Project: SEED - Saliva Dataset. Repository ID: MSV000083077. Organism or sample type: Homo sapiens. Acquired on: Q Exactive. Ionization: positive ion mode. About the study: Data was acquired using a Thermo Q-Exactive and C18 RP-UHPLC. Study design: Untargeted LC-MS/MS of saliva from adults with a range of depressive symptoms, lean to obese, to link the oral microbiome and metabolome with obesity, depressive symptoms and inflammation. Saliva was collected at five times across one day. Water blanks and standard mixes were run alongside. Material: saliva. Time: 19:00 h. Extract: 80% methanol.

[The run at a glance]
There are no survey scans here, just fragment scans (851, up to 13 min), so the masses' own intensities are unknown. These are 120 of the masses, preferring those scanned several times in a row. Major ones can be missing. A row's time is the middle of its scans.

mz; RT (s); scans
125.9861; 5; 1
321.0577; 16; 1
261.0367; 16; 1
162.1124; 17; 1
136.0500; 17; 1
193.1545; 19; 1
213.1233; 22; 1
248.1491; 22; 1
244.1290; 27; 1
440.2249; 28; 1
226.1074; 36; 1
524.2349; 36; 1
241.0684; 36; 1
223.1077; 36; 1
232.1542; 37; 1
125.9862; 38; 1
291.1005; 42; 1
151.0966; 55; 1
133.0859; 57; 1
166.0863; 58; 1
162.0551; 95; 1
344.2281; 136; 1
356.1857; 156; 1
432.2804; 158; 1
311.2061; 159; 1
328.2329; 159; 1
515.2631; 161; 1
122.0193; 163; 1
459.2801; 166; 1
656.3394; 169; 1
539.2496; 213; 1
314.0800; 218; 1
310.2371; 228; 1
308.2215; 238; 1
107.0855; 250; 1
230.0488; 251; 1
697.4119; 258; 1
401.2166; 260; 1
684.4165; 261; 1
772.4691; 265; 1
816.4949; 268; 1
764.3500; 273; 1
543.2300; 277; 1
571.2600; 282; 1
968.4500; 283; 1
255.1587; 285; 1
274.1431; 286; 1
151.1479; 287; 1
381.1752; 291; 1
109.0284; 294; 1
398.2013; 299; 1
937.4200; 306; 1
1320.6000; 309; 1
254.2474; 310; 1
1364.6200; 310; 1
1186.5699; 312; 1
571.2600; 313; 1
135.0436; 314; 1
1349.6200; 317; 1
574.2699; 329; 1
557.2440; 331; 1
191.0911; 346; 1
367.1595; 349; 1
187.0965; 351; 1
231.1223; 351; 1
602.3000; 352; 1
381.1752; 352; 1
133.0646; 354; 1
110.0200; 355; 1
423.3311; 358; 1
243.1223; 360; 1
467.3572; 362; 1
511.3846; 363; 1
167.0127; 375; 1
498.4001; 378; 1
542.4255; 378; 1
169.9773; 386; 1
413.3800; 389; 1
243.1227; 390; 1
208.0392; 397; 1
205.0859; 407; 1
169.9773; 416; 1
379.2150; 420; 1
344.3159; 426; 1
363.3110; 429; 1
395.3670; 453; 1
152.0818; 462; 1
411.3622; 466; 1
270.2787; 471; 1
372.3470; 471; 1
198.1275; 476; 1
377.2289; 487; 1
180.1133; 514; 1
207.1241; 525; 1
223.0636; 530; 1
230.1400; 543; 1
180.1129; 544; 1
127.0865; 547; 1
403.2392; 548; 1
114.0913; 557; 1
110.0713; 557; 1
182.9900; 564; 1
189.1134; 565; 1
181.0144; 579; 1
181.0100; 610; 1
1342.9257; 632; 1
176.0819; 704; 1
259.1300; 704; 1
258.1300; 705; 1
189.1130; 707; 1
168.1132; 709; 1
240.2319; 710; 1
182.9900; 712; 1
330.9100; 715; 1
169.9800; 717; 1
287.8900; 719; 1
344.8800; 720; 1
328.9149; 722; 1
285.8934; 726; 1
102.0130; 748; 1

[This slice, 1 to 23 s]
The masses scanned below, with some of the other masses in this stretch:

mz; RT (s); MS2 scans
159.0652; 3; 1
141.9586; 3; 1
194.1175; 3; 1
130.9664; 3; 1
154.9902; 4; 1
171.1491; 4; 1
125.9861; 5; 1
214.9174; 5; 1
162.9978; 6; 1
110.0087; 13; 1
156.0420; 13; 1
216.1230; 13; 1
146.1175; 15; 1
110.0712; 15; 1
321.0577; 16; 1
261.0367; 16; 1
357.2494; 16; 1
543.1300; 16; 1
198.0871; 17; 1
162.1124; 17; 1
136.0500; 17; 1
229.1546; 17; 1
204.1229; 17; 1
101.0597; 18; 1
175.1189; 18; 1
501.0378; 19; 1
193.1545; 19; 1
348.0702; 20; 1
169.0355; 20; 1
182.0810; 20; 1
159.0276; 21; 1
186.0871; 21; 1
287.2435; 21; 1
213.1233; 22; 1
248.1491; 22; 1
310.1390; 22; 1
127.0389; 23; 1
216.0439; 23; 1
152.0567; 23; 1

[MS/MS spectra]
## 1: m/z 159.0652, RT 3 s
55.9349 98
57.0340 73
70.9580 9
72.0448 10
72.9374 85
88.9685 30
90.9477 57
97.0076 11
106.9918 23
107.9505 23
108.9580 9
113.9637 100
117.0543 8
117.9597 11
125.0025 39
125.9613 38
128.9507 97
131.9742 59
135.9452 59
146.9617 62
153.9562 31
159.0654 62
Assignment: Ion formula probably C7H11O4+. This scan alone may not settle the call. Much of the strong signal is not assigned to this ion.

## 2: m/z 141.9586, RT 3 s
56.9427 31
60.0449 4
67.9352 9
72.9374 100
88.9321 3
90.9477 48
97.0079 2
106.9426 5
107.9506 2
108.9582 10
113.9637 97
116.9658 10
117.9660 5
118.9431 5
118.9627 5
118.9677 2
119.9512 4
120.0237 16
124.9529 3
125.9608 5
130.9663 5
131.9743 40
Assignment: Likely inorganic or metal-containing ion. Estimated probability 0.80.

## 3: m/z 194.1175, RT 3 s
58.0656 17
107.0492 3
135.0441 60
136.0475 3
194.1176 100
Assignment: [M]+ of C11H16NO2; best candidate, uncertain: (4-carboxyphenyl)methyl-trimethylazanium, C[N+](C)(C)Cc1ccc(C(=O)O)cc1. Estimated probability 0.58.
Peak assignments:
58.0656 C3H8N+
107.0492 C7H7O+ (loss of C4H9NO)
135.0441 C8H7O2+ (loss of C3H9N)
194.1176 C11H16NO2+ (precursor)
Ranked candidates for C11H16NO2 [M]+:
(4-carboxyphenyl)methyl-trimethylazanium, C[N+](C)(C)Cc1ccc(C(=O)O)cc1: 0.58
(3-carboxyphenyl)methyl-trimethylazanium, C[N+](C)(C)Cc1cccc(C(=O)O)c1: 0.06
not listed: 0.36

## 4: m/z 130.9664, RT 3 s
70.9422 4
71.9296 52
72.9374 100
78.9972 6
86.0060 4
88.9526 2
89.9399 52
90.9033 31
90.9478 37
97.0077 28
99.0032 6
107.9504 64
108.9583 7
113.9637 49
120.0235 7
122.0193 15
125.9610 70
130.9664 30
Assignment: Probably not a sample metabolite as such: iron adduct ion, FeC2H5NO2+. Estimated probability 0.97.

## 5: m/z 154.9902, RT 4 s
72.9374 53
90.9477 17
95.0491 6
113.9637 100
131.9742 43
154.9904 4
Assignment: Likely inorganic or metal-containing ion. Estimated probability 0.80.

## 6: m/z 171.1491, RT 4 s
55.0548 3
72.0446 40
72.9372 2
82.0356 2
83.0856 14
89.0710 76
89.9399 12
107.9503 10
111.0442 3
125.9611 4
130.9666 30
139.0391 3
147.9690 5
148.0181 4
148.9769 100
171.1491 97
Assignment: Ion formula probably C9H19N2O+.

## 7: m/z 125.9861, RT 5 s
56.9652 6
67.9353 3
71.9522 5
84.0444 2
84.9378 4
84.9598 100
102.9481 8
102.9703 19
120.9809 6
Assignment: Probably not a sample metabolite as such: calcium adduct ion, CaC3H4NO2+. Estimated probability 0.65.

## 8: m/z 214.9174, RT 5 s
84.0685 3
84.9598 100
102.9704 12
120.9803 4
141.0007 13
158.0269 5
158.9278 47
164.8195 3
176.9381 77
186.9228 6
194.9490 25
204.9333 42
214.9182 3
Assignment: Likely inorganic or metal-containing ion. Estimated probability 0.80.

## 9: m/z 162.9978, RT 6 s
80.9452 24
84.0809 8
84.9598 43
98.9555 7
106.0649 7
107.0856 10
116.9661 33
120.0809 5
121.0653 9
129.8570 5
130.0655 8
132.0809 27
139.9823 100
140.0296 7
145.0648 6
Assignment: Likely inorganic or metal-containing ion. Estimated probability 0.80.

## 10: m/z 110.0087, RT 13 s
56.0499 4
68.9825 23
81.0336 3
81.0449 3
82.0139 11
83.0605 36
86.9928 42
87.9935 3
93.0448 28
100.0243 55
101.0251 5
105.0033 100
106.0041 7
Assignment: Probably not a sample metabolite as such: magnesium adduct ion, MgC3H4NO2+. Estimated probability 0.80.

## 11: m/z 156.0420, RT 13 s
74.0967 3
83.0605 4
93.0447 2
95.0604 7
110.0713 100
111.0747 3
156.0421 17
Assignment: Likely inorganic or metal-containing ion. This scan alone may not settle the call. Estimated probability 0.78.

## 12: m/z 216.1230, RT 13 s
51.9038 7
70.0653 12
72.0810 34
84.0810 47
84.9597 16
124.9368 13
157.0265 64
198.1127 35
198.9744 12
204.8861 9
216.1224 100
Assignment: Ion formula probably C10H18NO4+. Estimated probability 0.83.
Peak assignments:
70.0653 C4H8N+
72.0810 C4H10N+
84.0810 C5H10N+
198.1127 C10H16NO3+ (loss of H2O)
216.1224 C10H18NO4+ (precursor)

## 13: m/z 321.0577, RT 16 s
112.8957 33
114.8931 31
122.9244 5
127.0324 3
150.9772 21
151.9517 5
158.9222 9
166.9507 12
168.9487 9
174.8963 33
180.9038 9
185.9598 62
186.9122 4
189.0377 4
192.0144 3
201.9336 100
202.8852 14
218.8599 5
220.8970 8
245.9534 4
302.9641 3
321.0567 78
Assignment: Likely inorganic or metal-containing ion. Estimated probability 0.80.

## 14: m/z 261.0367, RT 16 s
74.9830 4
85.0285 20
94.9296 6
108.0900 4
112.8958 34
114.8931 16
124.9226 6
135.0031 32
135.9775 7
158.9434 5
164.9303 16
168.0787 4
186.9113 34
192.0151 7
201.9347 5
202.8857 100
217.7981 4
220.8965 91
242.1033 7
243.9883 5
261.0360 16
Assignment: Likely inorganic or metal-containing ion. Estimated probability 0.80.

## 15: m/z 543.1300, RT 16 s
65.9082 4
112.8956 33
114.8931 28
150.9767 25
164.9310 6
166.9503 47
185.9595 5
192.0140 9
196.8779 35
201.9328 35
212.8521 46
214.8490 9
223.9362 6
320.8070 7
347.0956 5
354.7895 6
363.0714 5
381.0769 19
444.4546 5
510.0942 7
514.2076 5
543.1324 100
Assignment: Ion formula probably C21H28NaO15+. This scan alone may not settle the call. Much of the strong signal is not assigned to this ion.

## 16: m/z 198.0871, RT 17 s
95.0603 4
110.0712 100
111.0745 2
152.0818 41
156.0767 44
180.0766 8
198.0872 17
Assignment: N-Acetylhistidine, C8H11N3O3, [M+H]+, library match (level 2). SMILES CC(=O)NC(Cc1cnc[nH]1)C(=O)O. Class: Carboxylic acids and derivatives.
Peak assignments:
95.0603 C5H7N2+
110.0712 C5H8N3+ histidine immonium
152.0818 C7H10N3O+ (loss of CH2O2)
156.0767 C6H10N3O2+ (loss of C2H2O)
180.0766 C8H10N3O2+ (loss of H2O)
198.0872 C8H12N3O3+ (precursor)

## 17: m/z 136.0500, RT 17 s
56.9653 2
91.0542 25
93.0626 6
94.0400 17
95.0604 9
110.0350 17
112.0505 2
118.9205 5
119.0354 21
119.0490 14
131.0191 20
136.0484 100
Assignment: Precursor loses C2H2O to 94.0400. By mass alone: 112.0505 C4H6N3O+, 110.0350 C4H4N3O+, 94.0400 C4H4N3+, 91.0542 C7H7+.

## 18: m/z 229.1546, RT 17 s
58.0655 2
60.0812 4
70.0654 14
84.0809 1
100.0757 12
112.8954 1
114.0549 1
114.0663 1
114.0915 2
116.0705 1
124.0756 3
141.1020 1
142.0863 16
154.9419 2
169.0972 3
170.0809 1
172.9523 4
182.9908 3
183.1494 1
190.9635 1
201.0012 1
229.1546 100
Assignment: [M]+ of C11H21N2O3; best candidate, uncertain: Tmap, CC(C(=O)N1CCCC1C(=O)[O-])[N+](C)(C)C. Estimated probability 0.66. Class: Carboxylic acids and derivatives.
Peak assignments:
58.0655 C3H8N+
60.0812 C3H10N+
70.0654 C4H8N+
84.0809 C5H10N+
100.0757 C5H10NO+
114.0549 C5H8NO2+
114.0915 C6H12NO+
116.0705 C5H10NO2+
124.0756 C7H10NO+
141.1020 C7H13N2O+ (loss of C4H8O2)
142.0863 C7H12NO2+ (loss of C4H9NO)
169.0972 C8H13N2O2+ (loss of C3H8O)
170.0809 C8H12NO3+ (loss of C3H9N)
183.1494 C10H19N2O+ (loss of CH2O2)
229.1546 C11H21N2O3+ (precursor)
Ranked candidates for C11H20N2O3 [M]+:
Tmap, CC(C(=O)N1CCCC1C(=O)[O-])[N+](C)(C)C: 0.66
not listed: 0.34

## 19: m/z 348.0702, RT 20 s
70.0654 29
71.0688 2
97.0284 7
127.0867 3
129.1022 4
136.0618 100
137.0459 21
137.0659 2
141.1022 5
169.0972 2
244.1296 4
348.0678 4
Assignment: Likely adenosine 5'-monophosphate, Nc1ncnc2c1ncn2C1OC(COP(=O)(O)O)C(O)C1O (C10H14N5O7P, [M+H]+). Estimated probability 0.74. Class: Purine nucleotides.
Peak assignments:
70.0654 C4H8N+
97.0284 C5H5O2+
136.0618 C5H6N5+ protonated adenine
137.0459 C5H5N4O+
141.1022 C7H13N2O+
348.0678 C10H15N5O7P+ (precursor)
Ranked candidates for C10H14N5O7P [M+H]+:
adenosine 5'-monophosphate, Nc1ncnc2c1ncn2C1OC(COP(=O)(O)O)C(O)C1O: 0.74
2'-Adenylic acid, Nc1ncnc2c1ncn2C1OC(CO)C(O)C1OP(=O)(O)O: 0.03
not listed: 0.23

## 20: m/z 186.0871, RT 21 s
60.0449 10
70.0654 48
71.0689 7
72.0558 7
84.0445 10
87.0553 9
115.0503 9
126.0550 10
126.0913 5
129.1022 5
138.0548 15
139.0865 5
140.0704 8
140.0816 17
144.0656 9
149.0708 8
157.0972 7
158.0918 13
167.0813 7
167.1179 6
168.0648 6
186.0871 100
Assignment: Ion formula C7H12N3O3+; adduct and structure open. Estimated probability 0.93.
Peak assignments:
60.0449 C2H6NO+
70.0654 C4H8N+
84.0445 C4H6NO+
87.0553 C3H7N2O+ (loss of C4H5NO2)
115.0503 C4H7N2O2+ (loss of C3H5NO)
126.0550 C6H8NO2+ (loss of CH4N2O)
140.0816 C6H10N3O+ (loss of CH2O2)
144.0656 C6H10NO3+ (loss of CH2N2)
158.0918 C6H12N3O2+ (loss of CO)
186.0871 C7H12N3O3+ (precursor)

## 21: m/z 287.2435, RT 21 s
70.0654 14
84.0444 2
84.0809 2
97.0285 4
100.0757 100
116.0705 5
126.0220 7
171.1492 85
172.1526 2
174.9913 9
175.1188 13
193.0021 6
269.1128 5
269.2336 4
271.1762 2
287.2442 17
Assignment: Likely N1,N12-Diacetylspermine, CC(=O)NCCCNCCCCNCCCNC(C)=O (C14H30N4O2, [M+H]+). Estimated probability 0.71. Class: Carboximidic acids and derivatives.
Peak assignments:
70.0654 C4H8N+
97.0285 C5H5O2+
100.0757 C5H10NO+ (*CCCNC(C)=O)
116.0705 C5H10NO2+
171.1492 C9H19N2O+ (*CCCCNCCCNC(C)=O)
175.1188 C6H15N4O2+
269.2336 C14H29N4O+ (loss of H2O)
287.2442 C14H31N4O2+ (precursor)
Ranked candidates for C14H30N4O2 [M+H]+:
N1,N12-Diacetylspermine, CC(=O)NCCCNCCCCNCCCNC(C)=O: 0.71
not listed: 0.29

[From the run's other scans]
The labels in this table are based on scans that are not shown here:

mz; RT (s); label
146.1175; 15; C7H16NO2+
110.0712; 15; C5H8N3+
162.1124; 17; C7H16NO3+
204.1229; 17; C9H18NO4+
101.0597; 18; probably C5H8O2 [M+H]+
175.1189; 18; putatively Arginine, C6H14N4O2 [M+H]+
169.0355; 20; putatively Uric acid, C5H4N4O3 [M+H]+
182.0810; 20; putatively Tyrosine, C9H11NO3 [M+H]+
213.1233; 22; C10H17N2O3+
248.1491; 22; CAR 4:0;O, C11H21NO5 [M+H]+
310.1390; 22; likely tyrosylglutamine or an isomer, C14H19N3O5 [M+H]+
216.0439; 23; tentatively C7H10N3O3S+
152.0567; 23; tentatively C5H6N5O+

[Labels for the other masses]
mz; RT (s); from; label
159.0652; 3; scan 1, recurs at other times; tentatively C7H11O4+ (the spectrum may be mixed) (perhaps background, or a peak's tail)
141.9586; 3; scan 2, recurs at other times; probably an inorganic or metal-containing ion (perhaps background, or a peak's tail)
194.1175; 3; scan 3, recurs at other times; tentatively (4-carboxyphenyl)methyl-trimethylazanium, C11H16NO2 [M]+, usually a lab contaminant (perhaps background, or a peak's tail)
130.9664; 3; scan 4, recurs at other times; probably an iron adduct ion (perhaps background, or a peak's tail)
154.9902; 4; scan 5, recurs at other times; probably an inorganic or metal-containing ion (perhaps background, or a peak's tail)
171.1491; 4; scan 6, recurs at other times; tentatively C9H19N2O+ (perhaps background, or a peak's tail)
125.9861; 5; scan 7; probably a calcium adduct ion
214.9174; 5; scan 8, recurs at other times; probably an inorganic or metal-containing ion (perhaps background, or a peak's tail)
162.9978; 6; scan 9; probably an inorganic or metal-containing ion
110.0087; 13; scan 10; probably a magnesium adduct ion
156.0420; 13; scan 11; probably an inorganic or metal-containing ion
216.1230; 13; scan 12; tentatively C10H18NO4+
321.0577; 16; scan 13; probably an inorganic or metal-containing ion
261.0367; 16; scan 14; probably an inorganic or metal-containing ion
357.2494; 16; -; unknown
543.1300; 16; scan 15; tentatively C21H28NaO15+ (the spectrum may be mixed)
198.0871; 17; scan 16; putatively N-Acetylhistidine, C8H11N3O3 [M+H]+
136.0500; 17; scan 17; unknown
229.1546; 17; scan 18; tentatively Tmap, C11H21N2O3 [M]+
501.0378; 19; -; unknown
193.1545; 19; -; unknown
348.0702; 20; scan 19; likely adenosine 5'-monophosphate, C10H14N5O7P [M+H]+
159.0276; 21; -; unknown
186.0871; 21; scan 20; C7H12N3O3+
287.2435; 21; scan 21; likely N1,N12-Diacetylspermine, C14H30N4O2 [M+H]+
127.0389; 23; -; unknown